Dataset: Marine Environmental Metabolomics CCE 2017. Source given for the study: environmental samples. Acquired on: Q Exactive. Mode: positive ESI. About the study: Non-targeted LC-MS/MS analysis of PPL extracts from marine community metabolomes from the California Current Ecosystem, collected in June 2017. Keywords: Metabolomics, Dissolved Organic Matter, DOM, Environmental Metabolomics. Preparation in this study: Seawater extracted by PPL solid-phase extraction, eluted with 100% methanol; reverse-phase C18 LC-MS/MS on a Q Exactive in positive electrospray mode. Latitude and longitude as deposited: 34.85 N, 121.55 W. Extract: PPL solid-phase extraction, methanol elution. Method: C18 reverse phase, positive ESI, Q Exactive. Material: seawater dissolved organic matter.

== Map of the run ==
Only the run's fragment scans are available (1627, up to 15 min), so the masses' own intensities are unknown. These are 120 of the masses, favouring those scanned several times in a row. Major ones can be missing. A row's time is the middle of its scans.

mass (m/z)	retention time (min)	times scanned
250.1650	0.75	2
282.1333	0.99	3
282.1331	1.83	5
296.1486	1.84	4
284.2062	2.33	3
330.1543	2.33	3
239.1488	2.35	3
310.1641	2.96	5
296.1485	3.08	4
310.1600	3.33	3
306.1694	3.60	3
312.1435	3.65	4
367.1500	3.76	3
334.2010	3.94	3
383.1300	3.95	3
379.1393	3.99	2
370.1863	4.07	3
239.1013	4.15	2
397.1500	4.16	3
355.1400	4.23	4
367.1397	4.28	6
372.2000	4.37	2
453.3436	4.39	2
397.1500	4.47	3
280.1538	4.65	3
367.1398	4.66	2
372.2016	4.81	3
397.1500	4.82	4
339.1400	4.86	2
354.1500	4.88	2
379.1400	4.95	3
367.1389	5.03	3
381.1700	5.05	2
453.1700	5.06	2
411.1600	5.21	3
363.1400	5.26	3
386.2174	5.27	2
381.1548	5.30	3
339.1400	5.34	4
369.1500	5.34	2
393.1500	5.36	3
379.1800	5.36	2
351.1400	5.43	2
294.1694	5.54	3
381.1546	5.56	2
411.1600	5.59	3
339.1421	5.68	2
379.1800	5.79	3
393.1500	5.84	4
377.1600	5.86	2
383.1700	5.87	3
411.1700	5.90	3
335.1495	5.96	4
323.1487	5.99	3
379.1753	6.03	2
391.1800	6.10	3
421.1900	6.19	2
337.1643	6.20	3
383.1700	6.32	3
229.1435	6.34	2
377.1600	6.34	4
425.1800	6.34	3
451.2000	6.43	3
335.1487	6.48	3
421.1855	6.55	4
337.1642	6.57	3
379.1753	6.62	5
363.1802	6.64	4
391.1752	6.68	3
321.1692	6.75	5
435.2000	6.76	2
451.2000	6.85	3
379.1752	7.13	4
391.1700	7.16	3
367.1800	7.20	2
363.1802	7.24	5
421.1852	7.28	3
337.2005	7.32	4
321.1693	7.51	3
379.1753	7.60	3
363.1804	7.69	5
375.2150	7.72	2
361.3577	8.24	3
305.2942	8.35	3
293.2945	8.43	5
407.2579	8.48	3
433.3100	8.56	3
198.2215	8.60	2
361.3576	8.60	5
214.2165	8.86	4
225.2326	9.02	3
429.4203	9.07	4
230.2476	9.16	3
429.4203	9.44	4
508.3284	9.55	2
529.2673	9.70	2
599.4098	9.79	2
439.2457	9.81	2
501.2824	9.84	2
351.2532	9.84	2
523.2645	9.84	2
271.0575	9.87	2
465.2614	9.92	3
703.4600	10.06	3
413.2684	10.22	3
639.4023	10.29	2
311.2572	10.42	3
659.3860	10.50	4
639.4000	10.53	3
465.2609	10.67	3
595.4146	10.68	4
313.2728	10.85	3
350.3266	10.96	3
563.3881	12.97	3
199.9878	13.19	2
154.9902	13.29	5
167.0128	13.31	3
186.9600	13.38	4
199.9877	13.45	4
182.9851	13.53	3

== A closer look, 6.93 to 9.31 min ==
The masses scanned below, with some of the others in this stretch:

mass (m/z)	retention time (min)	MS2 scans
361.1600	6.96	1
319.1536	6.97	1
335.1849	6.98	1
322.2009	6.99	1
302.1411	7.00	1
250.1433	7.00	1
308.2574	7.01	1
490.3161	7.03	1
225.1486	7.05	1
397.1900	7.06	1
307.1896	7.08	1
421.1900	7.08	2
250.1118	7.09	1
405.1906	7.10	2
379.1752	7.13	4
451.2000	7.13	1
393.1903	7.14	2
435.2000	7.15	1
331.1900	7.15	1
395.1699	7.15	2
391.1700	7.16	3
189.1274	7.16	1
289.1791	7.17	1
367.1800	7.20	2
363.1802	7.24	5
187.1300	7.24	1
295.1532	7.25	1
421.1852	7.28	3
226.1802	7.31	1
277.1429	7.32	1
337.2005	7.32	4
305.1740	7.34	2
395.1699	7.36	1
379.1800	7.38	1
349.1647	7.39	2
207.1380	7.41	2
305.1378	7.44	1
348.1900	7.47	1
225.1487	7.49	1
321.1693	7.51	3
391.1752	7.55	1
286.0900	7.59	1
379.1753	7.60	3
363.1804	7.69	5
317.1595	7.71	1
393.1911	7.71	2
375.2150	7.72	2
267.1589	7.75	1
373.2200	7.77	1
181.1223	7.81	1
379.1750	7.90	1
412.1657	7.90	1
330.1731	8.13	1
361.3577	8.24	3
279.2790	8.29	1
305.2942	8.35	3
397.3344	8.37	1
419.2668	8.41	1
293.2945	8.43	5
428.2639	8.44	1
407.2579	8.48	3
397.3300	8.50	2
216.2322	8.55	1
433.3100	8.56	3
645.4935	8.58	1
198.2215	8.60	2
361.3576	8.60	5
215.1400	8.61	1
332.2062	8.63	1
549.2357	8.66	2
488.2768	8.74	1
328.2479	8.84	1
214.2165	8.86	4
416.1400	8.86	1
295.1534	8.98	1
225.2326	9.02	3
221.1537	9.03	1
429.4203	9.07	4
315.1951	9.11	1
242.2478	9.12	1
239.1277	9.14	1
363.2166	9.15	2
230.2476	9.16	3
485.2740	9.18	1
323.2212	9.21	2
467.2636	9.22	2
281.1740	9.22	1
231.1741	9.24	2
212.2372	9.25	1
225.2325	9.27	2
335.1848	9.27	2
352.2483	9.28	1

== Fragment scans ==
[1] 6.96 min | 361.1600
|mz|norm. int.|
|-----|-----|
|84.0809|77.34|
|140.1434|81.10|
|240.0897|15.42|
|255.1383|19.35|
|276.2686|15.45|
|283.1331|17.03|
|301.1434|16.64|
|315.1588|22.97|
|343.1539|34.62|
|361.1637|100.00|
Likely calcium adduct ion: CaC15H31NO4S+. Estimated probability 0.52.

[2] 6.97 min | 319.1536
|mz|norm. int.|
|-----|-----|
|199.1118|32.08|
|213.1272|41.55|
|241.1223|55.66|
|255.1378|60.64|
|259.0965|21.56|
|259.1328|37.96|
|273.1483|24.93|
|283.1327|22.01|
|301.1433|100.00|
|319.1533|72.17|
Composition C18H23O5+; not identified further. Estimated probability 1.00.
Peaks: 199.1118 C14H15O+; 213.1272 C15H17O+; 241.1223 C16H17O2+ (C2H6O3 lost); 255.1378 C17H19O2+ (CH2O2 + H2O lost); 259.0965 C15H15O4+ (C3H8O lost); 259.1328 C16H19O3+ (C2H4O2 lost); 273.1483 C17H21O3+ (CH2O2 lost); 283.1327 C18H19O3+ (2 H2O lost); 301.1433 C18H21O4+ (H2O lost); 319.1533 C18H23O5+ precursor

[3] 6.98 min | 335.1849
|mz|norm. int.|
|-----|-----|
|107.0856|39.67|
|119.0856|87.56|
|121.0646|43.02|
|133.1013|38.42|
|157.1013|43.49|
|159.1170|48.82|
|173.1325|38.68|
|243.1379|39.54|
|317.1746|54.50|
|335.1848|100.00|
Composition C19H27O5+; not identified further. Estimated probability 1.00.
Peaks: 107.0856 C8H11+; 119.0856 C9H11+; 121.0646 C8H9O+; 133.1013 C10H13+; 157.1013 C12H13+; 159.1170 C12H15+; 173.1325 C13H17+; 243.1379 C16H19O2+ (C3H8O3 lost); 317.1746 C19H25O4+ (H2O lost); 335.1848 C19H27O5+ precursor

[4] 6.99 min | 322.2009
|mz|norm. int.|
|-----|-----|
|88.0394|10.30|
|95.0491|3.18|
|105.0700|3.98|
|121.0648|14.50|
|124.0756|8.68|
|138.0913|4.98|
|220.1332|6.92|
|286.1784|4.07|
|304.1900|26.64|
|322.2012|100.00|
Composition C18H28NO4+; not identified further. Estimated probability 0.98.
Peaks: 88.0394 C3H6NO2+; 95.0491 C6H7O+; 105.0700 C8H9+; 121.0648 C8H9O+; 124.0756 C7H10NO+; 138.0913 C8H12NO+; 220.1332 C13H18NO2+; 304.1900 C18H26NO3+ (H2O lost); 322.2012 C18H28NO4+ precursor

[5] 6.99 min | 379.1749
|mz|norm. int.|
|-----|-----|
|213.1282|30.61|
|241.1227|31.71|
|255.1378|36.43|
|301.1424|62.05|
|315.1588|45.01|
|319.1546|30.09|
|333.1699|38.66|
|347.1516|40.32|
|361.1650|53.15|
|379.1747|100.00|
Likely formula C20H26O7 ([M+H]+, ion C20H27O7+). Estimated probability 0.89.
Peaks: 213.1282 C15H17O+; 241.1227 C16H17O2+; 255.1378 C17H19O2+; 315.1588 C19H23O4+ (CH2O2 + H2O lost); 319.1546 C18H23O5+ (C2H4O2 lost); 333.1699 C19H25O5+ (CH2O2 lost); 361.1650 C20H25O6+ (H2O lost); 379.1747 C20H27O7+ precursor

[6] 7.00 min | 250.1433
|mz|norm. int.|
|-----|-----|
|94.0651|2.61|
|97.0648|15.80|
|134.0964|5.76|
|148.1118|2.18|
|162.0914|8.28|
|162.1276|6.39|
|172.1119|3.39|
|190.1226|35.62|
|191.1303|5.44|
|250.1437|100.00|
Composition C14H20NO3+; not identified further. Estimated probability 1.00.
Peaks: 94.0651 C6H8N+; 97.0648 C6H9O+; 134.0964 C9H12N+; 148.1118 C10H14N+; 162.0914 C10H12NO+ (C4H8O2 lost); 162.1276 C11H16N+ (C3H4O3 lost); 172.1119 C12H14N+ (C2H6O3 lost); 190.1226 C12H16NO+ (C2H4O2 lost); 191.1303 C12H17NO+•; 250.1437 C14H20NO3+ precursor

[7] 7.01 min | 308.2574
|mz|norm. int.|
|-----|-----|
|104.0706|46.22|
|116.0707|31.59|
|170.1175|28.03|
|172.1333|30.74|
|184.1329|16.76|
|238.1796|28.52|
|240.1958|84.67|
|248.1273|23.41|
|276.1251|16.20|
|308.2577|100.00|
Best ion formula, uncertain: C19H34NO2+. Estimated probability 0.80.
Peaks: 104.0706 C4H10NO2+; 116.0707 C5H10NO2+; 170.1175 C9H16NO2+; 172.1333 C9H18NO2+; 184.1329 C10H18NO2+; 238.1796 C14H24NO2+ (C5H10 lost); 240.1958 C14H26NO2+ (C5H8 lost); 308.2577 C19H34NO2+ precursor

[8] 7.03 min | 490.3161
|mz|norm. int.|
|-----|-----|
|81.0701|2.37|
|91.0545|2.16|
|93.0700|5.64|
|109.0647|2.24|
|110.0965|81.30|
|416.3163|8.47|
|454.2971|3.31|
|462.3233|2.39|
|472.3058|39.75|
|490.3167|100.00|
Composition C28H44NO6+; not identified further. Estimated probability 1.00.
Peaks: 93.0700 C7H9+; 110.0965 C7H12N+; 416.3163 C26H42NO3+ (C2H2O3 lost); 472.3058 C28H42NO5+ (H2O lost); 490.3167 C28H44NO6+ precursor

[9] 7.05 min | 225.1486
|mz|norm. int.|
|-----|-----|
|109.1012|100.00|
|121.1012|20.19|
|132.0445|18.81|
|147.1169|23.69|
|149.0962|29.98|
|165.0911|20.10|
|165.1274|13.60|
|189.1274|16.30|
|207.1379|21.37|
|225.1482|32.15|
Level 3: related to the [M+H]+ ion of 7-methylidene-10-oxo-4-propan-2-ylundec-5-enoic acid, C=C(C=CC(CCC(=O)O)C(C)C)CCC(C)=O, with -C2H4 (-28.0313 Da). So [M+H]+ of C13H20O3. The scaffold is a hypothesis.
Peaks: 109.1012 C8H13+; 121.1012 C9H13+; 147.1169 C11H15+ (C2H6O3 lost); 149.0962 C10H13O+ (C3H8O2 lost); 165.0911 C10H13O2+ (C3H8O lost); 165.1274 C11H17O+ (C2H4O2 lost); 189.1274 C13H17O+ (2 H2O lost); 207.1379 C13H19O2+ (H2O lost); 225.1482 C13H21O3+ precursor

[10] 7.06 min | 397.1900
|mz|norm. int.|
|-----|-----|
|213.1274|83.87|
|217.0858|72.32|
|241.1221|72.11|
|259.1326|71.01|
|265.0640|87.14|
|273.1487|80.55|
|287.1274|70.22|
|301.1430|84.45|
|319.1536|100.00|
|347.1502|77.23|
Likely calcium adduct ion: CaC16H36NO5Cl+. Estimated probability 0.63.

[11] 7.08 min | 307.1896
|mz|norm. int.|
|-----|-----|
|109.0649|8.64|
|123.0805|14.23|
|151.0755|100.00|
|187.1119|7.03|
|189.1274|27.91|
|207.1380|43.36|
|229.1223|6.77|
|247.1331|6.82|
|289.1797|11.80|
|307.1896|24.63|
Composition C18H27O4+; not identified further. Estimated probability 1.00.
Peaks: 109.0649 C7H9O+; 123.0805 C8H11O+; 151.0755 C9H11O2+; 187.1119 C13H15O+; 189.1274 C13H17O+; 207.1380 C13H19O2+; 229.1223 C15H17O2+; 247.1331 C15H19O3+ (C3H8O lost); 289.1797 C18H25O3+ (H2O lost); 307.1896 C18H27O4+ precursor

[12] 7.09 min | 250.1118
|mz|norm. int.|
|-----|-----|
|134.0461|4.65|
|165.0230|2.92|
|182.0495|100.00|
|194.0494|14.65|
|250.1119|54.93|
[M+H]+ of C11H15N5S; best candidate, uncertain: N-(3-methylbut-2-enyl)-2-methylsulfanyl-7H-purin-6-amine, CSc1nc(NCC=C(C)C)c2[nH]cnc2n1. Estimated probability 0.61.
Chance of each structure for C11H15N5S [M+H]+: N-(3-methylbut-2-enyl)-2-methylsulfanyl-7H-purin-6-amine, CSc1nc(NCC=C(C)C)c2[nH]cnc2n1 0.61; not listed 0.39
Peaks: 134.0461 C5H4N5+; 182.0495 C6H8N5S+ (C5H8 lost); 194.0494 C7H8N5S+ (C4H8 lost); 250.1119 C11H16N5S+ precursor

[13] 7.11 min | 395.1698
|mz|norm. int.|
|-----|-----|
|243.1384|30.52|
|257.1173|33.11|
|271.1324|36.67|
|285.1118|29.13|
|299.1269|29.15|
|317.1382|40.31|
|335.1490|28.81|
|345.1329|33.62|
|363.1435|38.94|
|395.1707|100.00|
Likely formula C20H26O8 ([M+H]+, ion C20H27O8+). Estimated probability 0.95.
Peaks: 243.1384 C16H19O2+; 257.1173 C16H17O3+; 271.1324 C17H19O3+; 285.1118 C17H17O4+; 299.1269 C18H19O4+; 317.1382 C18H21O5+ (C2H6O3 lost); 335.1490 C18H23O6+ (C2H4O2 lost); 345.1329 C19H21O6+; 363.1435 C19H23O7+ (CH4O lost); 395.1707 C20H27O8+ precursor

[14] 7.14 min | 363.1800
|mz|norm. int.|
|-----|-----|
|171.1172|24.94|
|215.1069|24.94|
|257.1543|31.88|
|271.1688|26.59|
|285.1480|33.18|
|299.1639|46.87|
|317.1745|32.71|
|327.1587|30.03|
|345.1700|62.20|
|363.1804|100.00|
Likely formula C20H26O6 ([M+H]+, ion C20H27O6+). Estimated probability 0.91.
Peaks: 171.1172 C13H15+; 215.1069 C14H15O2+; 257.1543 C17H21O2+; 271.1688 C18H23O2+ (C2H4O4 lost); 285.1480 C18H21O3+ (C2H6O3 lost); 299.1639 C19H23O3+ (CH2O2 + H2O lost); 317.1745 C19H25O4+ (CH2O2 lost); 327.1587 C20H23O4+ (2 H2O lost); 345.1700 C20H25O5+ (H2O lost); 363.1804 C20H27O6+ precursor

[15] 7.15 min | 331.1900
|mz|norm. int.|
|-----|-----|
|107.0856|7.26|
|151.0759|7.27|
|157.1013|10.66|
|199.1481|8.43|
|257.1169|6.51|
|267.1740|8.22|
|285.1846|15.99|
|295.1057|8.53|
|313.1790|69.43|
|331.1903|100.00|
Composition C20H27O4+; not identified further. Estimated probability 0.99.
Peaks: 107.0856 C8H11+; 151.0759 C9H11O2+; 157.1013 C12H13+; 199.1481 C15H19+; 257.1169 C16H17O3+ (C4H10O lost); 267.1740 C19H23O+ (CH2O2 + H2O lost); 285.1846 C19H25O2+ (CH2O2 lost); 313.1790 C20H25O3+ (H2O lost); 331.1903 C20H27O4+ precursor

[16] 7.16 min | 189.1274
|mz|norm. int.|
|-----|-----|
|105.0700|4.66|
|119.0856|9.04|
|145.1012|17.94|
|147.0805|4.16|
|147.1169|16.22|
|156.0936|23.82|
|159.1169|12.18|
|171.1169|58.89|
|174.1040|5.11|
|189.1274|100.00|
Composition C13H17O+; not identified further. Estimated probability 1.00.
Peaks: 105.0700 C8H9+ (C5H8O lost); 119.0856 C9H11+ (C4H6O lost); 147.0805 C10H11O+ (C3H6 lost); 147.1169 C11H15+ (C2H2O lost); 156.0936 C12H12+•; 159.1169 C12H15+ (CH2O lost); 171.1169 C13H15+ (H2O lost); 189.1274 C13H17O+ precursor

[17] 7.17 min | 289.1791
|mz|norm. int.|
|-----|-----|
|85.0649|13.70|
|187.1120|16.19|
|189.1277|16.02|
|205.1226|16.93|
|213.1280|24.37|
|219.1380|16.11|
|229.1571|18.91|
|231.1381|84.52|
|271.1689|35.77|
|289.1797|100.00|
Composition C18H25O3+; not identified further. Estimated probability 1.00.
Peaks: 85.0649 C5H9O+; 187.1120 C13H15O+; 189.1277 C13H17O+; 205.1226 C13H17O2+ (C5H8O lost); 213.1280 C15H17O+ (C3H8O2 lost); 219.1380 C14H19O2+ (C4H6O lost); 231.1381 C15H19O2+ (C3H6O lost); 271.1689 C18H23O2+ (H2O lost); 289.1797 C18H25O3+ precursor

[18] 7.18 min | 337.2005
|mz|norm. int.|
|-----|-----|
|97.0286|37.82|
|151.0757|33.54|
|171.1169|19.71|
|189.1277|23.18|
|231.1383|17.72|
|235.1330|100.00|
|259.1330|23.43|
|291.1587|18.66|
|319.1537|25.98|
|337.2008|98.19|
Composition C19H29O5+; not identified further. Estimated probability 1.00.
Peaks: 97.0286 C5H5O2+; 151.0757 C9H11O2+; 171.1169 C13H15+; 189.1277 C13H17O+; 231.1383 C15H19O2+; 235.1330 C14H19O3+; 259.1330 C16H19O3+; 291.1587 C17H23O4+ (C2H6O lost); 337.2008 C19H29O5+ precursor

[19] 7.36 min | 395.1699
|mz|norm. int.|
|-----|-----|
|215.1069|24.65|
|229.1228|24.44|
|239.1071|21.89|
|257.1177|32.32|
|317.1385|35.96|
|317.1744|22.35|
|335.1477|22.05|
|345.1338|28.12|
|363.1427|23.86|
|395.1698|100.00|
Likely formula C20H26O8 ([M+H]+, ion C20H27O8+). A better scan would help confirm this. Estimated probability 0.84.
Chance of each structure for C20H26O8 [M+H]+: C=C1CC2OC(=O)C(C)C2C(CC(=O)O)(C(=O)OC)C1CCC(C)=CC(=O)O 0.12; COC(=O)C(C)C1OC(=O)C=C2C1C(O)C1OC(=O)C3(C)CCC(O)C2(C)C13 0.05; not listed 0.83
Peaks: 215.1069 C14H15O2+; 229.1228 C15H17O2+; 257.1177 C16H17O3+; 317.1385 C18H21O5+ (C2H6O3 lost); 317.1744 C19H25O4+ (CH2O4 lost); 345.1338 C19H21O6+; 395.1698 C20H27O8+ precursor

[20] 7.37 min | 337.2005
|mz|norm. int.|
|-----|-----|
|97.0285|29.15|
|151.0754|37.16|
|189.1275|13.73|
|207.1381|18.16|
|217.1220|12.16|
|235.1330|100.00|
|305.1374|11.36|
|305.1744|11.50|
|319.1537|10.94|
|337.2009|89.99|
Likely formula C19H28O5 ([M+H]+, ion C19H29O5+). Estimated probability 0.81.
Peaks: 97.0285 C5H5O2+; 151.0754 C9H11O2+; 189.1275 C13H17O+; 207.1381 C13H19O2+; 217.1220 C14H17O2+; 235.1330 C14H19O3+; 305.1744 C18H25O4+ (CH4O lost); 337.2009 C19H29O5+ precursor

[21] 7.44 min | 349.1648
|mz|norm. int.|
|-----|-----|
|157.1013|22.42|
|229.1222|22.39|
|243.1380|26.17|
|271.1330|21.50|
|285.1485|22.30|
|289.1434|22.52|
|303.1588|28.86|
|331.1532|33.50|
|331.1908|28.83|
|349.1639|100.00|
Likely formula C19H24O6 ([M+H]+, ion C19H25O6+). Estimated probability 0.85.
Peaks: 157.1013 C12H13+; 229.1222 C15H17O2+; 243.1380 C16H19O2+; 271.1330 C17H19O3+ (C2H6O3 lost); 285.1485 C18H21O3+ (CH2O2 + H2O lost); 289.1434 C17H21O4+ (C2H4O2 lost); 303.1588 C18H23O4+ (CH2O2 lost); 331.1532 C19H23O5+ (H2O lost); 349.1639 C19H25O6+ precursor

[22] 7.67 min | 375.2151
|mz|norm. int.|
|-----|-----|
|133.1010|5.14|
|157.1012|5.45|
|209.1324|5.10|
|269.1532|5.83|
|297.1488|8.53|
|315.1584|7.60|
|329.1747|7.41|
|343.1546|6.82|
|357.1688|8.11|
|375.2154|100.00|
Likely formula C20H32O5 ([M+Na]+, ion C20H32NaO5+). A better scan would help confirm this. Estimated probability 0.81.
Peaks: 133.1010 C10H13+; 157.1012 C12H13+; 269.1532 C18H21O2+; 375.2154 C20H32NaO5+ precursor

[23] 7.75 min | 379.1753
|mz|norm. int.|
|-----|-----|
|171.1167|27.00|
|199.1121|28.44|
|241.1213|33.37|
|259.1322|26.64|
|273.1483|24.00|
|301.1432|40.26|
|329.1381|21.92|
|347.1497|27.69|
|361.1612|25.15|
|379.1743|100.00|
Likely formula C20H26O7 ([M+H]+, ion C20H27O7+). Estimated probability 0.72.
Peaks: 171.1167 C13H15+; 199.1121 C14H15O+; 259.1322 C16H19O3+; 273.1483 C17H21O3+; 301.1432 C18H21O4+ (C2H6O3 lost); 329.1381 C19H21O5+; 347.1497 C19H23O6+ (CH4O lost); 379.1743 C20H27O7+ precursor

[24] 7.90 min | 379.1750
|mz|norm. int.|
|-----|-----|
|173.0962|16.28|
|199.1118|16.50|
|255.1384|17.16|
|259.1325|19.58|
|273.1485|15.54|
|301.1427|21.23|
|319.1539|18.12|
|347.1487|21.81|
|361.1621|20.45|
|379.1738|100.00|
Likely formula C20H26O7 ([M+H]+, ion C20H27O7+). Estimated probability 0.84.
Peaks: 173.0962 C12H13O+; 199.1118 C14H15O+; 255.1384 C17H19O2+; 259.1325 C16H19O3+; 273.1485 C17H21O3+; 301.1427 C18H21O4+ (C2H6O3 lost); 319.1539 C18H23O5+ (C2H4O2 lost); 347.1487 C19H23O6+ (CH4O lost); 379.1738 C20H27O7+ precursor

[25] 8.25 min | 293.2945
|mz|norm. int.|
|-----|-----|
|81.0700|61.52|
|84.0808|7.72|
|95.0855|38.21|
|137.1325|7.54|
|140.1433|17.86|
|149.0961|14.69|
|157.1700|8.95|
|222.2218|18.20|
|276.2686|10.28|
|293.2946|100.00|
Likely formula C19H36N2 ([M+H]+, ion C19H37N2+). Estimated probability 0.84.
Peaks: 81.0700 C6H9+; 84.0808 C5H10N+; 95.0855 C7H11+; 137.1325 C10H17+; 140.1433 C9H18N+; 157.1700 C9H21N2+; 222.2218 C15H28N+ (C4H9N lost); 276.2686 C19H34N+ (NH3 lost); 293.2946 C19H37N2+ precursor

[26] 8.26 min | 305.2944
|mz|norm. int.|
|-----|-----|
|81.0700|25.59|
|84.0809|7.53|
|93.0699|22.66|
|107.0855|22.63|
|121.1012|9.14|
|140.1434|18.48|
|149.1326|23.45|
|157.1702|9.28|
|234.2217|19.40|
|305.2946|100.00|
Candidate ion formulas, none certain: C20H37N2+, score 0.83. The first would be C20H36N2 as [M+H]+. Under C20H37N2+: fragments: 234.2217 C16H28N+, 157.1702 C9H21N2+, 149.1326 C11H17+, 140.1434 C9H18N+, 121.1012 C9H13+, 107.0855 C8H11+, 93.0699 C7H9+, 84.0809 C5H10N+, 81.0700 C6H9+. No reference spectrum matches.

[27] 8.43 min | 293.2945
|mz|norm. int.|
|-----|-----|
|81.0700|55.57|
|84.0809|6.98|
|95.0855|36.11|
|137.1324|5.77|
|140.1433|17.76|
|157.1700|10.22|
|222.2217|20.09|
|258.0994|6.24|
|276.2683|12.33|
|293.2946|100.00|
Likely formula C19H36N2 ([M+H]+, ion C19H37N2+). Estimated probability 0.86.
Peaks: 81.0700 C6H9+; 84.0809 C5H10N+; 95.0855 C7H11+; 137.1324 C10H17+; 140.1433 C9H18N+; 157.1700 C9H21N2+; 222.2217 C15H28N+ (C4H9N lost); 276.2683 C19H34N+ (NH3 lost); 293.2946 C19H37N2+ precursor

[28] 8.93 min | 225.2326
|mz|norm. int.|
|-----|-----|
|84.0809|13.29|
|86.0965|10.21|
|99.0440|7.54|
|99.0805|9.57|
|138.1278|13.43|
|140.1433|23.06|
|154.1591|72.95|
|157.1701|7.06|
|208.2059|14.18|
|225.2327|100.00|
Likely formula C14H28N2 ([M+H]+, ion C14H29N2+). Estimated probability 0.89.
Peaks: 84.0809 C5H10N+; 86.0965 C5H12N+; 138.1278 C9H16N+ (C5H13N lost); 140.1433 C9H18N+ (C5H11N lost); 154.1591 C10H20N+ (C4H9N lost); 157.1701 C9H21N2+ (C5H8 lost); 208.2059 C14H26N+ (NH3 lost); 225.2327 C14H29N2+ precursor

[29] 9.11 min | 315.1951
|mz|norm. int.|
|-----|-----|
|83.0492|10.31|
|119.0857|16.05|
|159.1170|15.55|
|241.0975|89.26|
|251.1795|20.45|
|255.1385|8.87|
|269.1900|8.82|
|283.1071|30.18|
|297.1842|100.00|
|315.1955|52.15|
Composition C20H27O3+; not identified further. Estimated probability 1.00.
Peaks: 83.0492 C5H7O+; 119.0857 C9H11+; 159.1170 C12H15+; 251.1795 C19H23+ (CH2O2 + H2O lost); 255.1385 C17H19O2+ (C3H8O lost); 269.1900 C19H25O+ (CH2O2 lost); 297.1842 C20H25O2+ (H2O lost); 315.1955 C20H27O3+ precursor

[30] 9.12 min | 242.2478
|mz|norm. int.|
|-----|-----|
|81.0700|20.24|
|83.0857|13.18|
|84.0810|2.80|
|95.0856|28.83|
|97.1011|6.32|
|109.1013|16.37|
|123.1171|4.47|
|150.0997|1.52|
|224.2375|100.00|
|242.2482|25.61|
Likely formula C15H31NO ([M+H]+, ion C15H32NO+). Estimated probability 0.96.
Chance of each structure for C15H31NO [M+H]+: CCCCCCCCCCC=CCC(O)CN (in silico) 0.13; not listed 0.87
Peaks: 81.0700 C6H9+; 83.0857 C6H11+; 95.0856 C7H11+; 97.1011 C7H13+; 109.1013 C8H13+; 123.1171 C9H15+; 224.2375 C15H30N+ (H2O lost); 242.2482 C15H32NO+ precursor

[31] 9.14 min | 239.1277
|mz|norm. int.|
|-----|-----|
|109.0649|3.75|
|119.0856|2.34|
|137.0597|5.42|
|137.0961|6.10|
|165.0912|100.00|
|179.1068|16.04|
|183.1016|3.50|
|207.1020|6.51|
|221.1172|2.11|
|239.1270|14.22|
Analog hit: Methyl jasmonate | CCC=CCC1C(=O)CCC1CC(=O)OC | [M+H-H2O]+ | delta +31.9898 | +O2. Ion formula C13H19O4+. The formula is firmer than the structure.
Peaks: 119.0856 C9H11+; 137.0597 C8H9O2+; 165.0912 C10H13O2+ (C3H6O2 lost); 179.1068 C11H15O2+ (C2H4O2 lost); 207.1020 C12H15O3+ (CH4O lost); 221.1172 C13H17O3+ (H2O lost); 239.1270 C13H19O4+ precursor

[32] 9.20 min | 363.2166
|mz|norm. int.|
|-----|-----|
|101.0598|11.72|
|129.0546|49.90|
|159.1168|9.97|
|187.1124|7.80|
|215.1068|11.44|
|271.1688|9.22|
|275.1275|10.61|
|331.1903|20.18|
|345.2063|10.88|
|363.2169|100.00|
Composition C21H31O5+; not identified further. Estimated probability 1.00.
Peaks: 101.0598 C5H9O2+; 129.0546 C6H9O3+; 159.1168 C12H15+; 187.1124 C13H15O+; 215.1068 C14H15O2+; 271.1688 C18H23O2+ (C3H8O3 lost); 275.1275 C16H19O4+ (C5H12O lost); 331.1903 C20H27O4+ (CH4O lost); 345.2063 C21H29O4+ (H2O lost); 363.2169 C21H31O5+ precursor

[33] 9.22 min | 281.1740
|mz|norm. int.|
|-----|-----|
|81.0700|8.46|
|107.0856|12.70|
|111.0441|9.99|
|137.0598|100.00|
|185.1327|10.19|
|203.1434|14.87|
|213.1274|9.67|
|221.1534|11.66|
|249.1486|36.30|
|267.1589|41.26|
Likely formula C16H24O4 ([M+H]+, ion C16H25O4+). Estimated probability 0.86.
Peaks: 81.0700 C6H9+; 107.0856 C8H11+; 111.0441 C6H7O2+; 137.0598 C8H9O2+; 185.1327 C14H17+; 203.1434 C14H19O+ (C2H6O3 lost); 213.1274 C15H17O+; 221.1534 C14H21O2+ (C2H4O2 lost); 249.1486 C15H21O3+ (CH4O lost); 267.1589 C15H23O4+ (CH2 lost)

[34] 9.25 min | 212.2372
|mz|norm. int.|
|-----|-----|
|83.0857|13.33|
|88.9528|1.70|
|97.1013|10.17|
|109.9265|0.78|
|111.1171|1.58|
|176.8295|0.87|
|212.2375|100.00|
Composition C14H30N+; not identified further. Estimated probability 1.00.
Peaks: 83.0857 C6H11+; 97.1013 C7H13+; 111.1171 C8H15+; 212.2375 C14H30N+ precursor

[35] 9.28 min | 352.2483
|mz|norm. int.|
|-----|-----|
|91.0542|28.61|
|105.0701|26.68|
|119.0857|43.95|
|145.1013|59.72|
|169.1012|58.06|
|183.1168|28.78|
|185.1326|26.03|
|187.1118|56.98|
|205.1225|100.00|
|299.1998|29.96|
Likely formula C20H30O4 ([M+NH4]+, ion C20H34NO4+). Estimated probability 0.99.
Peaks: 91.0542 C7H7+; 105.0701 C8H9+; 119.0857 C9H11+; 169.1012 C13H13+; 183.1168 C14H15+; 185.1326 C14H17+; 187.1118 C13H15O+; 205.1225 C13H17O2+; 299.1998 C20H27O2+ (2 H2O + NH3 lost)

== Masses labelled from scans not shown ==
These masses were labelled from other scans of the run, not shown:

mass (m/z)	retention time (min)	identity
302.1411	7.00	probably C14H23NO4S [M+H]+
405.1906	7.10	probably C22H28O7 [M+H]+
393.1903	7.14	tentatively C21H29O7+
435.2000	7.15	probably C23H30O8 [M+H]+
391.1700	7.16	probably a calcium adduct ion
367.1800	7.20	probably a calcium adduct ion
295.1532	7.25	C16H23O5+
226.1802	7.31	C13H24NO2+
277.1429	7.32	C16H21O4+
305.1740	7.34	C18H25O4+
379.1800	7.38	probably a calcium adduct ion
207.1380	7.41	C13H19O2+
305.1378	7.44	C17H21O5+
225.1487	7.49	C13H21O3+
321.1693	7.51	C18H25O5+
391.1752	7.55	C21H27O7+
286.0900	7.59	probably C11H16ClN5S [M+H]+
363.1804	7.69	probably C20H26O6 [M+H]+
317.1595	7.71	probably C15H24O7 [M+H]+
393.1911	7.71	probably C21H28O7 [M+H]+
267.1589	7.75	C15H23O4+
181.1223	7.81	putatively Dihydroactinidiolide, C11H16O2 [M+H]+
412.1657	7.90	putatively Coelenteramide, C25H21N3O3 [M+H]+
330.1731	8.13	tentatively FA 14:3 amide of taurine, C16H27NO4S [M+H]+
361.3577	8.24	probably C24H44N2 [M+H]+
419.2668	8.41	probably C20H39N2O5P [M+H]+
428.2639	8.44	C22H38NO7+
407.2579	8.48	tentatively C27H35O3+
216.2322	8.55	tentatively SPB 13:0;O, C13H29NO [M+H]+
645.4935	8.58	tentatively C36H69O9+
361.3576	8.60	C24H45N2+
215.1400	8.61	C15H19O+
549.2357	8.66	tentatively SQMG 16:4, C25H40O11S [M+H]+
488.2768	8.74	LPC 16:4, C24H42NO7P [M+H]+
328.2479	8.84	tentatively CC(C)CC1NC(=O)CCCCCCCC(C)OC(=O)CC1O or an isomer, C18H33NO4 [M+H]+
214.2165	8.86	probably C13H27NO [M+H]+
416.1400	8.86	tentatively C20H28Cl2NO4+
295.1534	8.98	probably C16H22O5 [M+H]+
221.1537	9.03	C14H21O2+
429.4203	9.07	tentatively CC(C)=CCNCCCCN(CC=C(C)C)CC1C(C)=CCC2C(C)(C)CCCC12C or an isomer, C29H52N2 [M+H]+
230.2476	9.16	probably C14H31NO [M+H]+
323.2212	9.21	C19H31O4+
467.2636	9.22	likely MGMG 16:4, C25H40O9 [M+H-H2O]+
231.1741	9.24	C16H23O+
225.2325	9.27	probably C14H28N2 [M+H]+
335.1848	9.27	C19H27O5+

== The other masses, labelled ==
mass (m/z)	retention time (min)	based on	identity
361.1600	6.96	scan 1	probably a calcium adduct ion
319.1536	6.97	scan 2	C18H23O5+
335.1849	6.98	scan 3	C19H27O5+
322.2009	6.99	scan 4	C18H28NO4+
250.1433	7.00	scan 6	C14H20NO3+
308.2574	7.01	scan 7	tentatively C19H34NO2+
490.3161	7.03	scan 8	C28H44NO6+
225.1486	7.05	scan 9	probably C13H20O3 [M+H]+
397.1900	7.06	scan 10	probably a calcium adduct ion
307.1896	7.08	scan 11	C18H27O4+
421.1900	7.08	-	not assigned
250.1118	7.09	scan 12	tentatively N-(3-methylbut-2-enyl)-2-methylsulfanyl-7H-purin-6-amine, C11H15N5S [M+H]+
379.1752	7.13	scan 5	probably C20H26O7 [M+H]+
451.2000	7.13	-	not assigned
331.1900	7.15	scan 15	C20H27O4+
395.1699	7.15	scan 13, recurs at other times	probably C20H26O8 [M+H]+ (perhaps background, or a peak's tail)
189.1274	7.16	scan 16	C13H17O+
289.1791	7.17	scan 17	C18H25O3+
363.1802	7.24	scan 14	probably C20H26O6 [M+H]+
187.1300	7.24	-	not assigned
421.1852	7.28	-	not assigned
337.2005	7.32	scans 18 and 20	probably C19H28O5 [M+H]+
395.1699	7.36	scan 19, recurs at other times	probably C20H26O8 [M+H]+ (perhaps background, or a peak's tail)
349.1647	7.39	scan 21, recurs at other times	probably C19H24O6 [M+H]+ (perhaps background, or a peak's tail)
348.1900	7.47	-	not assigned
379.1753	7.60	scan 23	probably C20H26O7 [M+H]+
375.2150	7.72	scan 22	probably C20H32O5 [M+Na]+
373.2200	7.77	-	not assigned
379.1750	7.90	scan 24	probably C20H26O7 [M+H]+
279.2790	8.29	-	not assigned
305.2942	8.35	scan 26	not assigned
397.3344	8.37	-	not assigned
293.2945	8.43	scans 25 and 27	probably C19H36N2 [M+H]+
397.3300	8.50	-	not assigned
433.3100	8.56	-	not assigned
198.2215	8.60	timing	probably [M+H-H2O]+ of the molecule that gives 216.2322 (tentatively SPB 13:0;O)
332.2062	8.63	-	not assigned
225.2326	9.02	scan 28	probably C14H28N2 [M+H]+
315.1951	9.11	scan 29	C20H27O3+
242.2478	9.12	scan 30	probably C15H31NO [M+H]+
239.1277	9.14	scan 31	C13H19O4+
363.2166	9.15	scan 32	C21H31O5+
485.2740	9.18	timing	probably [M+H]+ of the molecule that gives 467.2636 (likely MGMG 16:4)
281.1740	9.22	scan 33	probably C16H24O4 [M+H]+
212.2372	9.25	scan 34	C14H30N+
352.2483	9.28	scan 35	probably C20H30O4 [M+NH4]+

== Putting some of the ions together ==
- At 8.55 min, 2 masses probably come from one molecule, tentatively SPB 13:0;O (C13H29NO): 216.2322 [M+H]+ and 198.2215 [M+H-H2O]+.
- At 9.22 min, 2 masses probably come from one molecule, likely MGMG 16:4 (C25H40O9): 467.2636 [M+H-H2O]+ and 485.2740 [M+H]+.